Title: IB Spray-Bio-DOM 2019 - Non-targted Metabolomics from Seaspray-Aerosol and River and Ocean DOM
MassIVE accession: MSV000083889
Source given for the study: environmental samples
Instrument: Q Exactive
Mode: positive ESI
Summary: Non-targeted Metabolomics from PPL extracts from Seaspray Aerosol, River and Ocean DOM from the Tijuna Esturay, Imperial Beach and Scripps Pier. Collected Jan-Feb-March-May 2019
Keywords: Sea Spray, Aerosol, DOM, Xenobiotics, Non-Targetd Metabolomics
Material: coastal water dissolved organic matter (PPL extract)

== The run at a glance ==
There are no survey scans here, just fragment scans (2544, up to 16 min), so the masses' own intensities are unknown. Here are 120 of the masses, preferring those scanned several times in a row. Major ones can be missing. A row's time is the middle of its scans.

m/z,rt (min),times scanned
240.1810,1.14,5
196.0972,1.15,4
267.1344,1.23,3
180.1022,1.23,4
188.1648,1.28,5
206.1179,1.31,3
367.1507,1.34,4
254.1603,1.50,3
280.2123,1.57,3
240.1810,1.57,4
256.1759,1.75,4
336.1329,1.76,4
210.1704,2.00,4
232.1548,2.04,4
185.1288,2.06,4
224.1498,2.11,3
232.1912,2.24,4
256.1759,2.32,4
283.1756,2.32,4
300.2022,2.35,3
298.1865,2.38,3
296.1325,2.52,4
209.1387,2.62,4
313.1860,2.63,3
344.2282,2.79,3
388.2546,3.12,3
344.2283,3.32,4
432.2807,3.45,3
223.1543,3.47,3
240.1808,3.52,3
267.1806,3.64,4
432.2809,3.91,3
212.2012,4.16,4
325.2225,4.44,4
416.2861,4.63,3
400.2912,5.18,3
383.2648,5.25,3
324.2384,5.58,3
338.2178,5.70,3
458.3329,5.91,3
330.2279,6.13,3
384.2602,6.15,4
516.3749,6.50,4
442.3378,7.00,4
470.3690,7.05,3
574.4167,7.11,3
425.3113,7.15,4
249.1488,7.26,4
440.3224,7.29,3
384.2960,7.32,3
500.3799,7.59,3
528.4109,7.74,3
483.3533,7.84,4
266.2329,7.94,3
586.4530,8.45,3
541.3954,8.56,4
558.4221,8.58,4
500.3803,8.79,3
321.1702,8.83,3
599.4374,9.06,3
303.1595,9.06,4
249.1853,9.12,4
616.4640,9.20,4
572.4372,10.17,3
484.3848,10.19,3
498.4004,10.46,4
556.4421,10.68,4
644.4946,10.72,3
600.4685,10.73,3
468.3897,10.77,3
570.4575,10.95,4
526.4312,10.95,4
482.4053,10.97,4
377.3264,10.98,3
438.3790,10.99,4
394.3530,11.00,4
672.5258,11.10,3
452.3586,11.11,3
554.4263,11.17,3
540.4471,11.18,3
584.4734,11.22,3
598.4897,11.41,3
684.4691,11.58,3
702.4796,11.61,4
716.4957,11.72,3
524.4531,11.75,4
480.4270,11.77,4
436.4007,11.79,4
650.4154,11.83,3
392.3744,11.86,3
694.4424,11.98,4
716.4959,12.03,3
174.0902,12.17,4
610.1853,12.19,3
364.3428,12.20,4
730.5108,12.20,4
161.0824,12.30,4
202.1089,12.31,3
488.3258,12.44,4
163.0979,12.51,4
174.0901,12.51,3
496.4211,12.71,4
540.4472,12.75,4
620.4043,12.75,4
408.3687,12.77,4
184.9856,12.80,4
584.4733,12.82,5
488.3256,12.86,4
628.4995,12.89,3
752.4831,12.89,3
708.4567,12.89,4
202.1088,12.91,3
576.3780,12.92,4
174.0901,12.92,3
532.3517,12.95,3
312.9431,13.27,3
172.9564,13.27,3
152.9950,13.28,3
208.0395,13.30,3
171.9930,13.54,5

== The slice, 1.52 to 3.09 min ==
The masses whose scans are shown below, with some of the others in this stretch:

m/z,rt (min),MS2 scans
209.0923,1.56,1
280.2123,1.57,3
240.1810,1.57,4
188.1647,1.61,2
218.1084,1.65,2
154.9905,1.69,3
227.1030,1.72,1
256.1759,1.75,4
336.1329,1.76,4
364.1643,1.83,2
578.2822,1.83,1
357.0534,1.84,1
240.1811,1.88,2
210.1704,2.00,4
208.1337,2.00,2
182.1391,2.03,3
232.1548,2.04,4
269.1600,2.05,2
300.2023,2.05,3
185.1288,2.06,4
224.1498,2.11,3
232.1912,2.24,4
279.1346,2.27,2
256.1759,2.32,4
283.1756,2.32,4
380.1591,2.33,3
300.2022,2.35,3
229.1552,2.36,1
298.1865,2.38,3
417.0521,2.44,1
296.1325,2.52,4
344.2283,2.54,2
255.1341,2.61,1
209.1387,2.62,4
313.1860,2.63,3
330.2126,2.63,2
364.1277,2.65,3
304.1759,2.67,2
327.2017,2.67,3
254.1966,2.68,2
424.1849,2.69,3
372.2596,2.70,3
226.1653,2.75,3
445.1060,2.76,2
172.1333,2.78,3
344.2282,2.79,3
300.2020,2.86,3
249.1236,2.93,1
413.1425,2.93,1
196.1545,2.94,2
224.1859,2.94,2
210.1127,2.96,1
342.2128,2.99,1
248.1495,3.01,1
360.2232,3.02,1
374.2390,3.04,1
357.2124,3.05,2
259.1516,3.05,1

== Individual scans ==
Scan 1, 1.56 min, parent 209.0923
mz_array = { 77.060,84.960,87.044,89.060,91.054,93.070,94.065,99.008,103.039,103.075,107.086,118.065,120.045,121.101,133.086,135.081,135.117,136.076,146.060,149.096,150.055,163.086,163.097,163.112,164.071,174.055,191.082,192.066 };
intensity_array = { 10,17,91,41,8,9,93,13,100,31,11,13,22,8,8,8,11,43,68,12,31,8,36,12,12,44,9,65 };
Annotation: Kynurenine, Nc1ccccc1C(=O)CC(N)C(=O)O; C10H12N2O3, [M+H]+. No standard was run. Estimated probability 0.95.
Annotated peaks: m/z 77.060 C3H9O2+ | m/z 87.044 C4H7O2+ | m/z 89.060 C4H9O2+ | m/z 91.054 C7H7+ | m/z 93.070 C7H9+ | m/z 94.065 C6H8N+ (piece *c1ccccc1N) | m/z 99.008 C4H3O3+ | m/z 103.039 C4H7O3+ | m/z 107.086 C8H11+ | m/z 118.065 C8H8N+ (loss of C2H5NO3) | m/z 120.045 C7H6NO+ (piece *C(=O)c1ccccc1N) | m/z 121.101 C9H13+ (loss of CN2O3) | m/z 135.081 C9H11O+ (loss of CH2N2O2) | m/z 136.076 C8H10NO+ (piece *CC(=O)c1ccccc1N) | m/z 146.060 C9H8NO+ (loss of CH5NO2) | m/z 150.055 C8H8NO2+ (loss of C2H5NO) | m/z 163.086 C9H11N2O+ (loss of CH2O2) | m/z 164.071 C9H10NO2+ (loss of CH3NO) | m/z 174.055 C10H8NO2+ (loss of H2O + NH3) | m/z 191.082 C10H11N2O2+ (loss of H2O) | m/z 192.066 C10H10NO3+ (loss of NH3)
Ranked candidates for C10H12N2O3 [M+H]+: Kynurenine, Nc1ccccc1C(=O)CC(N)C(=O)O (0.95) | not listed (0.05)

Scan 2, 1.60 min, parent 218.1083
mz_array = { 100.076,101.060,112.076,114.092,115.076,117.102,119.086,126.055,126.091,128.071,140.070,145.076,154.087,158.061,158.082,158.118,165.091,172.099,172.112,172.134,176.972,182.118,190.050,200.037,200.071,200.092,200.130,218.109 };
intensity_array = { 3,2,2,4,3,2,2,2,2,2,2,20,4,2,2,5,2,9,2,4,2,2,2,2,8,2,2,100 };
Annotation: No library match. No confident formula. Fragments with one fitting formula: 172.134 C9H18NO2+, 158.118 C8H16NO2+, 117.102 C5H13N2O+.

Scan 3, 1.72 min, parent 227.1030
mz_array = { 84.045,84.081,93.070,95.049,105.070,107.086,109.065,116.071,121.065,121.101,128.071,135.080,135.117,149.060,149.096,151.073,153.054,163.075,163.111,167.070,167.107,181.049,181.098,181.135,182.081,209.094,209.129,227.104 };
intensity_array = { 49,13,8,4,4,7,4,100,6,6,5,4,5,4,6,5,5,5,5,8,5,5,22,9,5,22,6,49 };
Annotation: Ion C10H15N2O4+, likely [M+H]+ of C10H14N2O4; structure open. Estimated probability 0.84. Likely class: Carboxylic acids and derivatives.
Annotated peaks: m/z 84.045 C4H6NO+ | m/z 84.081 C5H10N+ | m/z 93.070 C7H9+ | m/z 107.086 C8H11+ | m/z 109.065 C7H9O+ | m/z 116.071 C5H10NO2+ | m/z 121.065 C8H9O+ | m/z 121.101 C9H13+ | m/z 128.071 C6H10NO2+ (loss of C4H5NO2) | m/z 135.080 C9H11O+ (loss of CH4N2O3) | m/z 149.060 C9H9O2+ (loss of CH6N2O2) | m/z 153.054 C8H9O3+ (loss of C2H6N2O) | m/z 167.070 C9H11O3+ (loss of CH4N2O) | m/z 181.049 C9H9O4+ (loss of CH6N2) | m/z 181.098 C9H13N2O2+ (loss of CH2O2) | m/z 182.081 C9H12NO3+ (loss of CH3NO) | m/z 227.104 C10H15N2O4+ (precursor)

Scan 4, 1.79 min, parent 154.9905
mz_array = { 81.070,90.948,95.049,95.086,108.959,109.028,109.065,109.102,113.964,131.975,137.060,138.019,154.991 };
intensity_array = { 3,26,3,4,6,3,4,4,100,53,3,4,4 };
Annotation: Probably not a sample metabolite as such: iron adduct ion, FeC4H7N2O+. Estimated probability 0.92.

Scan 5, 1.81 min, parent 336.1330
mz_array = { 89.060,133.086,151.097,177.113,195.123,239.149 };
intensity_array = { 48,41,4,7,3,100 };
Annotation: [M+NH4]+ of C10H22O9S; best candidate, uncertain: O=S(=O)(O)OCCOCCOCCOCCOCCO. Estimated probability 0.69.
Annotated peaks: m/z 89.060 C4H9O2+ | m/z 177.113 C8H17O4+ | m/z 239.149 C10H23O6+ (loss of H3NO3S)
Ranked candidates for C10H22O9S [M+NH4]+: O=S(=O)(O)OCCOCCOCCOCCOCCO (0.69) | not listed (0.31)

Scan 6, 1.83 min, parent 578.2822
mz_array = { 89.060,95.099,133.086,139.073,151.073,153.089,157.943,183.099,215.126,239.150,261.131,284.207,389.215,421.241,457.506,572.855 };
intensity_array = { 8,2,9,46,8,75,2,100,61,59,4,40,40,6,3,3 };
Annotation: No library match. No confident formula. Fragments with one fitting formula: 89.060 C4H9O2+.

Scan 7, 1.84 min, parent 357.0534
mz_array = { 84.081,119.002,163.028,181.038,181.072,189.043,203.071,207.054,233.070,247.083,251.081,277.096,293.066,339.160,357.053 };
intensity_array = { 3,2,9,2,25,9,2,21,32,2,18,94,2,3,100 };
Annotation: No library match. No confident formula. Neutral losses: SO3 to 277.096.

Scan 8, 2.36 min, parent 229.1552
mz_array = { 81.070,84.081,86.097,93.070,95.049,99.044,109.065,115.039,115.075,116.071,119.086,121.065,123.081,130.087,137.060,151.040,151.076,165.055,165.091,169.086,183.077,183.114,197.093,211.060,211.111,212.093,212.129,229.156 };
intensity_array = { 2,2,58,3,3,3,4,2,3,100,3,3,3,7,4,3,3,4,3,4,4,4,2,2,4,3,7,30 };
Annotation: Ion C11H21N2O3+, likely [M+H]+ of C11H20N2O3; structure open. Estimated probability 0.94.
Annotated peaks: m/z 86.097 C5H12N+ | m/z 116.071 C5H10NO2+ | m/z 130.087 C6H12NO2+ (loss of C5H9NO) | m/z 212.129 C11H18NO3+ (loss of NH3) | m/z 229.156 C11H21N2O3+ (precursor)
Ranked candidates for C11H20N2O3 [M+H]+: H-Ile-Pro-OH, CCC(C)C(N)C(=O)N1CCCC1C(=O)O (0.17) | Leucylproline, CC(C)CC(N)C(=O)N1CCCC1C(=O)O (0.14) | not listed (0.69)

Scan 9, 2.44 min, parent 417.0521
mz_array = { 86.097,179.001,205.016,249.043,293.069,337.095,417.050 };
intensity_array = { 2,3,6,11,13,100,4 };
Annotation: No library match. Formula candidates: C20H14N2NaO5S+ 0.39; C16H18ClN2O7S+ 0.24. Neutral losses: SO3 to 337.095.

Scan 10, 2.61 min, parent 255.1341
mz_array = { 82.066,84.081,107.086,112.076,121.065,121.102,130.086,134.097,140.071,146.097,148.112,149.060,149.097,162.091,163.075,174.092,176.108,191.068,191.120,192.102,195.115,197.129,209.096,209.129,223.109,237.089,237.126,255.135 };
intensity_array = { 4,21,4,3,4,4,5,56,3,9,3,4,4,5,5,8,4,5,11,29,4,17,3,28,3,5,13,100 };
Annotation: Ion C12H19N2O4+, likely [M+H]+ of C12H18N2O4; structure open. Estimated probability 0.95.
Annotated peaks: m/z 82.066 C5H8N+ | m/z 84.081 C5H10N+ | m/z 107.086 C8H11+ | m/z 112.076 C6H10NO+ | m/z 121.065 C8H9O+ | m/z 121.102 C9H13+ | m/z 130.086 C6H12NO2+ | m/z 134.097 C9H12N+ | m/z 140.071 C7H10NO2+ | m/z 146.097 C10H12N+ | m/z 148.112 C10H14N+ | m/z 149.060 C9H9O2+ | m/z 149.097 C10H13O+ | m/z 162.091 C10H12NO+ (loss of C2H7NO3) | m/z 163.075 C10H11O2+ (loss of C2H8N2O2) | m/z 174.092 C11H12NO+ | m/z 176.108 C11H14NO+ (loss of CH5NO3) | m/z 192.102 C11H14NO2+ (loss of CH5NO2) | m/z 197.129 C10H17N2O2+ (loss of C2H2O2) | m/z 209.129 C11H17N2O2+ (loss of CH2O2) | m/z 223.109 C11H15N2O3+ (loss of CH4O) | m/z 255.135 C12H19N2O4+ (precursor)
Ranked candidates for C12H18N2O4 [M+H]+: pyrraline, NC(CCCCn1c(C=O)ccc1CO)C(=O)O (0.09) | NC(CCCCn1cccc1C(=O)CO)C(=O)O (in silico) (0.05) | not listed (0.86)

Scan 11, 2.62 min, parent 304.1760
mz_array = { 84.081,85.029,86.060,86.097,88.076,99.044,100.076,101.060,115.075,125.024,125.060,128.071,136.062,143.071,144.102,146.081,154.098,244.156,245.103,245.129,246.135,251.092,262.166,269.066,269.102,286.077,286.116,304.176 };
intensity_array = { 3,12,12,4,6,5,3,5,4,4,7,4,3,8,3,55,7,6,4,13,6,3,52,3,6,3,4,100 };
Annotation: Ion formula C14H26NO6+; adduct and structure open. Estimated probability 1.00.
Annotated peaks: m/z 84.081 C5H10N+ | m/z 85.029 C4H5O2+ | m/z 86.060 C4H8NO+ | m/z 86.097 C5H12N+ | m/z 88.076 C4H10NO+ | m/z 99.044 C5H7O2+ | m/z 100.076 C5H10NO+ | m/z 101.060 C5H9O2+ | m/z 115.075 C6H11O2+ | m/z 125.024 C6H5O3+ | m/z 125.060 C7H9O2+ | m/z 128.071 C6H10NO2+ | m/z 143.071 C7H11O3+ | m/z 144.102 C7H14NO2+ | m/z 146.081 C6H12NO3+ | m/z 245.103 C11H17O6+ (loss of C3H9N) | m/z 262.166 C12H24NO5+ (loss of C2H2O) | m/z 304.176 C14H26NO6+ (precursor)

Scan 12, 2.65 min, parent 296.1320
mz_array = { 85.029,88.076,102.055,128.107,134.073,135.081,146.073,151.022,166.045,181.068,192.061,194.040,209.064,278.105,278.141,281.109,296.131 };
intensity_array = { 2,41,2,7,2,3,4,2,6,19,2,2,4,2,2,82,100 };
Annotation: Ion C15H22NO3S+, likely [M+H]+ of C15H21NO3S; structure open. Estimated probability 0.99.
Annotated peaks: m/z 88.076 C4H10NO+ | m/z 128.107 C7H14NO+ | m/z 181.068 C10H13OS+ | m/z 209.064 C11H13O2S+ (loss of C4H9NO) | m/z 281.109 C14H19NO3S+• | m/z 296.131 C15H22NO3S+ (precursor)
Ranked candidates for C15H21NO3S [M+H]+: CS(=O)c1ccc(C(=O)C(C)(C)N2CCOCC2)cc1 (in silico) (0.22) | not listed (0.78)

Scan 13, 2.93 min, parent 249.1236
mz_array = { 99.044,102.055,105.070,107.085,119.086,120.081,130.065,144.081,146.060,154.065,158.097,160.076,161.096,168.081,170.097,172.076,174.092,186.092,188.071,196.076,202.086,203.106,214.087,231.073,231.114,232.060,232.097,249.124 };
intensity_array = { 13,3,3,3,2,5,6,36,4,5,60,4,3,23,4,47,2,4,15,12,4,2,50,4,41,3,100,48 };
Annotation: Ion C13H17N2O3+, likely [M+H]+ of C13H16N2O3; structure open. Estimated probability 0.80.
Annotated peaks: m/z 99.044 C5H7O2+ | m/z 120.081 C8H10N+ | m/z 130.065 C9H8N+ | m/z 144.081 C10H10N+ | m/z 146.060 C9H8NO+ | m/z 154.065 C11H8N+ | m/z 158.097 C11H12N+ (loss of C2H5NO3) | m/z 168.081 C12H10N+ | m/z 170.097 C12H12N+ (loss of CH5NO3) | m/z 172.076 C11H10NO+ (loss of C2H7NO2) | m/z 186.092 C12H12NO+ (loss of CH5NO2) | m/z 188.071 C11H10NO2+ (loss of C2H7NO) | m/z 196.076 C13H10NO+ (loss of 2 H2O + NH3) | m/z 214.087 C13H12NO2+ (loss of H2O + NH3) | m/z 231.114 C13H15N2O2+ (loss of H2O) | m/z 232.097 C13H14NO3+ (loss of NH3) | m/z 249.124 C13H17N2O3+ (precursor)
Ranked candidates for C13H16N2O3 [M+H]+: 2-amino-3-[2-(2-hydroxyethyl)-1H-indol-3-yl]propanoic acid, NC(Cc1c(CCO)[nH]c2ccccc12)C(=O)O (0.19) | NC(CC12OCCC1Nc1ccccc12)C(=O)O (0.03) | NC(CC12CCOC1Nc1ccccc12)C(=O)O (0.03) | not listed (0.75)

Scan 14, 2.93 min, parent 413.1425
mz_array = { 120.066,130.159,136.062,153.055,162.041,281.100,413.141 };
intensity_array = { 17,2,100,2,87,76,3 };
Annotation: C15H20N6O8, seen as [M+H]+. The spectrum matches N6-Threonylcarbamoyladenosine, CC(O)C(NC(=O)Nc1ncnc2c1ncn2C1OC(CO)C(O)C1O)C(=O)O (MSI level 2).
Annotated peaks: m/z 120.066 C4H10NO3+ (piece *NC(C(=O)O)C(C)O) | m/z 136.062 C5H6N5+ protonated adenine | m/z 162.041 C6H4N5O+ | m/z 281.100 C10H13N6O4+ (piece *n1cnc2c(NC(=O)NC(C(=O)O)C(C)O)ncnc21) | m/z 413.141 C15H21N6O8+ (precursor)

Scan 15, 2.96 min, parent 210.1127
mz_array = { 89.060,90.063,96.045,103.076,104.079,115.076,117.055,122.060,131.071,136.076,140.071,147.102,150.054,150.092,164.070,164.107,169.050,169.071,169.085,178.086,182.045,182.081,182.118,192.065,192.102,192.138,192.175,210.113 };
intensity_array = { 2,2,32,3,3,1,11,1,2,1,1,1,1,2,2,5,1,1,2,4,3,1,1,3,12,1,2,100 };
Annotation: Ion formula C11H16NO3+; adduct and structure open. Estimated probability 1.00.
Annotated peaks: m/z 96.045 C5H6NO+ | m/z 103.076 C5H11O2+ | m/z 117.055 C5H9O3+ (loss of C6H7N) | m/z 131.071 C6H11O3+ (loss of C5H5N) | m/z 150.092 C9H12NO+ (loss of C2H4O2) | m/z 164.070 C9H10NO2+ (loss of C2H6O) | m/z 164.107 C10H14NO+ (loss of CH2O2) | m/z 169.085 C9H13O3+ (loss of C2H3N) | m/z 178.086 C10H12NO2+ (loss of CH4O) | m/z 192.102 C11H14NO2+ (loss of H2O) | m/z 210.113 C11H16NO3+ (precursor)

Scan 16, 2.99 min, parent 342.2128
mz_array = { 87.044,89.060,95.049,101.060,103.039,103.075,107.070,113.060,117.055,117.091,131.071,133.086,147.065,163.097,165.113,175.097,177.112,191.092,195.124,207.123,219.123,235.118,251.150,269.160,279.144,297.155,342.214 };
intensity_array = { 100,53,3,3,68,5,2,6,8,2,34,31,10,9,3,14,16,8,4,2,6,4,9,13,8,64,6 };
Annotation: Ion C14H32NO8+, likely [M+NH4]+ of C14H28O8; structure open. Estimated probability 0.93.
Annotated peaks: m/z 87.044 C4H7O2+ | m/z 89.060 C4H9O2+ | m/z 103.039 C4H7O3+ | m/z 103.075 C5H11O2+ | m/z 113.060 C6H9O2+ | m/z 117.055 C5H9O3+ | m/z 131.071 C6H11O3+ | m/z 147.065 C6H11O4+ | m/z 163.097 C7H15O4+ | m/z 175.097 C8H15O4+ | m/z 177.112 C8H17O4+ | m/z 251.150 C11H23O6+ (loss of C3H9NO2) | m/z 269.160 C11H25O7+ (loss of C3H7NO) | m/z 279.144 C12H23O7+ | m/z 297.155 C12H25O8+ (loss of C2H7N) | m/z 342.214 C14H32NO8+ (precursor)
Ranked candidates for C14H28O8 [M+NH4]+: CCOC(=O)COCCOCCOCCOCCOCCO (0.13) | formylmethyl hexaethylene glycol, O=CCOCCOCCOCCOCCOCCOCCO (0.09) | not listed (0.78)

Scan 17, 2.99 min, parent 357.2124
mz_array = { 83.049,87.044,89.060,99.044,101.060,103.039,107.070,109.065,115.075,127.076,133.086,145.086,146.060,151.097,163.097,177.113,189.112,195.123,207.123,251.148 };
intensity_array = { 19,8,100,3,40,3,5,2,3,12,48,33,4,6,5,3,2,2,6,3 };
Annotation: Ion C15H33O9+, likely [M+H]+ of C15H32O9; structure open. Estimated probability 0.97.
Annotated peaks: m/z 83.049 C5H7O+ | m/z 87.044 C4H7O2+ | m/z 89.060 C4H9O2+ | m/z 101.060 C5H9O2+ | m/z 107.070 C4H11O3+ | m/z 127.076 C7H11O2+ | m/z 145.086 C7H13O3+ | m/z 151.097 C6H15O4+ | m/z 163.097 C7H15O4+ | m/z 207.123 C9H19O5+
Ranked candidates for C15H32O9 [M+H]+: 1,3-bis[2-[2-(2-hydroxyethoxy)ethoxy]ethoxy]propan-2-ol, OCCOCCOCCOCC(O)COCCOCCOCCO (0.10) | OCCOCCOCCOCCOCC(O)COCCOCCO (in silico) (0.07) | not listed (0.83)

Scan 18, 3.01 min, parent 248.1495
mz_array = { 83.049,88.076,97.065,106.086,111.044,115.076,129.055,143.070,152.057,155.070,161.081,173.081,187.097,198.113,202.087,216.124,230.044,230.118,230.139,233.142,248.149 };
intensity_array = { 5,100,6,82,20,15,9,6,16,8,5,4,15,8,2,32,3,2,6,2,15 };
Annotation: Ion C11H22NO5+, likely [M+H]+ of C11H21NO5; structure open. Estimated probability 0.99.
Annotated peaks: m/z 83.049 C5H7O+ | m/z 88.076 C4H10NO+ | m/z 97.065 C6H9O+ | m/z 106.086 C4H12NO2+ | m/z 111.044 C6H7O2+ | m/z 115.076 C6H11O2+ | m/z 129.055 C6H9O3+ | m/z 143.070 C7H11O3+ | m/z 155.070 C8H11O3+ | m/z 161.081 C7H13O4+ (loss of C4H9NO) | m/z 173.081 C8H13O4+ (loss of C3H9NO) | m/z 187.097 C9H15O4+ (loss of C2H7NO) | m/z 198.113 C10H16NO3+ | m/z 216.124 C10H18NO4+ (loss of CH4O) | m/z 230.139 C11H20NO4+ (loss of H2O) | m/z 248.149 C11H22NO5+ (precursor)
Ranked candidates for C11H21NO5 [M+H]+: 7-[bis(2-hydroxyethyl)amino]-7-oxoheptanoic acid, O=C(O)CCCCCC(=O)N(CCO)CCO (0.08) | O=C(O)CCCCCC(=O)OCCNCCO (in silico) (0.06) | not listed (0.86)

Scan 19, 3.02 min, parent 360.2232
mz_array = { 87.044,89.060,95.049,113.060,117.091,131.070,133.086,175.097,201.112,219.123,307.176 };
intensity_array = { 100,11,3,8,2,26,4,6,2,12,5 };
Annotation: Ion formula C14H34NO9+; adduct and structure open. Another ion of the same compound would help confirm this. Estimated probability 0.94.
Annotated peaks: m/z 87.044 C4H7O2+ | m/z 89.060 C4H9O2+ | m/z 113.060 C6H9O2+ | m/z 131.070 C6H11O3+ | m/z 175.097 C8H15O4+ | m/z 307.176 C14H27O7+ (loss of 2 H2O + NH3)

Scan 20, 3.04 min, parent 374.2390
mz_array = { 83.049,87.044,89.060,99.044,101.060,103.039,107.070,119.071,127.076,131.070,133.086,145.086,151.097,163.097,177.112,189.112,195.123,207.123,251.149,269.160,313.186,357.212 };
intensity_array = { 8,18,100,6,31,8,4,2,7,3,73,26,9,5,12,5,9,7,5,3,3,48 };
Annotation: Comes out with scan 17, and the two masses fit one molecule, C15H32O9, as [M+H]+ there and [M+NH4]+ here. So this ion is probably C15H36NO9+.
Annotated peaks: m/z 83.049 C5H7O+ | m/z 87.044 C4H7O2+ | m/z 89.060 C4H9O2+ | m/z 99.044 C5H7O2+ | m/z 101.060 C5H9O2+ | m/z 103.039 C4H7O3+ | m/z 107.070 C4H11O3+ | m/z 127.076 C7H11O2+ | m/z 145.086 C7H13O3+ | m/z 151.097 C6H15O4+ | m/z 163.097 C7H15O4+ | m/z 177.112 C8H17O4+ | m/z 189.112 C9H17O4+ | m/z 195.123 C8H19O5+ | m/z 357.212 C15H33O9+ (loss of NH3)
Ranked candidates for C15H32O9 [M+NH4]+: 1,3-bis[2-[2-(2-hydroxyethoxy)ethoxy]ethoxy]propan-2-ol, OCCOCCOCCOCC(O)COCCOCCOCCO (0.32) | OCCOCCOCC(COCCOCCO)OCCOCCO (0.07) | OCCOCCOCCOCCOCCOCCOCC(O)CO (0.04) | not listed (0.57)

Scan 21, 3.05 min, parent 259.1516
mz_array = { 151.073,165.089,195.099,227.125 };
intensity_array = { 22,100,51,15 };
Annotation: Ion C9H19N6O3+, likely [M+H]+ of C9H18N6O3; structure open. Estimated probability 0.97.
Annotated peaks: m/z 165.089 C6H9N6+ | m/z 195.099 C7H11N6O+ | m/z 227.125 C8H15N6O2+ (loss of CH4O)
Ranked candidates for C9H18N6O3 [M+H]+: COCNc1nc(NCOC)nc(NCOC)n1 (0.45) | COCNc1nc(N)nc(N(COC)COC)n1 (0.24) | not listed (0.31)

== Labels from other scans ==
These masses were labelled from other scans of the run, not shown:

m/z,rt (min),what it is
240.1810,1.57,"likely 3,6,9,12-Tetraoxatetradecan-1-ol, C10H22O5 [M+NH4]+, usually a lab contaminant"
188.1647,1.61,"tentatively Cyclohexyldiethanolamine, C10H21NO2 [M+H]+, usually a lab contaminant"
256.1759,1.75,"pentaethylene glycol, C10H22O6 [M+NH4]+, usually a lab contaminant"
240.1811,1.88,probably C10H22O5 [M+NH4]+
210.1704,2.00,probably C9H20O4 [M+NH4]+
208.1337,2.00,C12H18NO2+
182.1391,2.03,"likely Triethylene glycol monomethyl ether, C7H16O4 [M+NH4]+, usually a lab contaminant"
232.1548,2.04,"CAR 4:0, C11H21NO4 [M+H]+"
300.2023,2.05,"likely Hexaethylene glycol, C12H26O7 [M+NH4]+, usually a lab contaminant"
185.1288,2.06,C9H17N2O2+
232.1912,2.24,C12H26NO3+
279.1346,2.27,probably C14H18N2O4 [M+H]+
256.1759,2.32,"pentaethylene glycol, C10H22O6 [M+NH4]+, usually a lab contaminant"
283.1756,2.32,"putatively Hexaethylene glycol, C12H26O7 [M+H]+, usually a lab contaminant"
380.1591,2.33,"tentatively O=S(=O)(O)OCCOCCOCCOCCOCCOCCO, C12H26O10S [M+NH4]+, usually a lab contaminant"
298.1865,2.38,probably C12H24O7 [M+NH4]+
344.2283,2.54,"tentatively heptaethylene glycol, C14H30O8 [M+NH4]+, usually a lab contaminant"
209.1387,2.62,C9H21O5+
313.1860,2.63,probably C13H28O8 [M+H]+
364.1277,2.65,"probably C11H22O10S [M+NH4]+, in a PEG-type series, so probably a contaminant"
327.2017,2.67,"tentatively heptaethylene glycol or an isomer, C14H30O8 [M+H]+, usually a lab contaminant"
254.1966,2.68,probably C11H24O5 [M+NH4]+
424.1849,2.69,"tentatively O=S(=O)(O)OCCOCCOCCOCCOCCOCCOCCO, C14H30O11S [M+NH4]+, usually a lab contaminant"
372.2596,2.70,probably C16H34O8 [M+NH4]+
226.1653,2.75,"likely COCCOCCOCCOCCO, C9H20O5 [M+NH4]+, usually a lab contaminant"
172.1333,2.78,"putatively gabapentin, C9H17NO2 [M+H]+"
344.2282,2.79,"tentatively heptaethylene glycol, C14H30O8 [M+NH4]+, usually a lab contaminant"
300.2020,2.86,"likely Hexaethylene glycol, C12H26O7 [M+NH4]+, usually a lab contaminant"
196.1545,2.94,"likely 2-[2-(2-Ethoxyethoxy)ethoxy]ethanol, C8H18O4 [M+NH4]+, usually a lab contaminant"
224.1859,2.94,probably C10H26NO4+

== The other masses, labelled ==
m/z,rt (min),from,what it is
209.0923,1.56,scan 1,"Kynurenine, C10H12N2O3 [M+H]+"
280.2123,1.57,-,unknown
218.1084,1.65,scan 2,unknown
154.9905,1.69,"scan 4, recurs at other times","probably an iron adduct ion (perhaps background, or a peak's tail)"
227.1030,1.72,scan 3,probably C10H14N2O4 [M+H]+
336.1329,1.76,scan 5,"tentatively O=S(=O)(O)OCCOCCOCCOCCOCCO, C10H22O9S [M+NH4]+, usually a lab contaminant"
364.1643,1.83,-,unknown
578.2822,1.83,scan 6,unknown
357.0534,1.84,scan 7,unknown
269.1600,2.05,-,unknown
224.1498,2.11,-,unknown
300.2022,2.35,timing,"probably [M+NH4]+ of the molecule that gives 283.1756 (putatively Hexaethylene glycol), usually a lab contaminant"
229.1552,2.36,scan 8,probably C11H20N2O3 [M+H]+
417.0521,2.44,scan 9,unknown
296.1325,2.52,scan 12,probably C15H21NO3S [M+H]+
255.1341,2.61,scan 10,probably C12H18N2O4 [M+H]+
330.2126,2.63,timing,probably [M+NH4]+ of the molecule that gives 313.1860 (C13H28O8)
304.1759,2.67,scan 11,C14H26NO6+
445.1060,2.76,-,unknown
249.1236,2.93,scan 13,probably C13H16N2O3 [M+H]+
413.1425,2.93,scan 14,"putatively N6-Threonylcarbamoyladenosine, C15H20N6O8 [M+H]+"
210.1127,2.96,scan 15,C11H16NO3+
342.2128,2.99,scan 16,"probably C14H28O8 [M+NH4]+, in a PEG-type series, so probably a contaminant"
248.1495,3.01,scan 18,probably C11H21NO5 [M+H]+
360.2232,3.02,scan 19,probably C14H34NO9+
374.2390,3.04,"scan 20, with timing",probably [M+NH4]+ of the molecule that gives 357.2124 (C15H32O9)
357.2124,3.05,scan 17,probably C15H32O9 [M+H]+
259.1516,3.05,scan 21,probably C9H18N6O3 [M+H]+

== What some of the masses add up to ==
- At 2.32 min, 2 masses probably come from one molecule, putatively Hexaethylene glycol (C12H26O7), usually a lab contaminant: 283.1756 [M+H]+ and 300.2022 [M+NH4]+.
- At 2.63 min, 2 masses probably come from one molecule, C13H28O8: 313.1860 [M+H]+ and 330.2126 [M+NH4]+.
- At 3.05 min, 2 masses probably come from one molecule, C15H32O9: 357.2124 [M+H]+ and 374.2390 [M+NH4]+.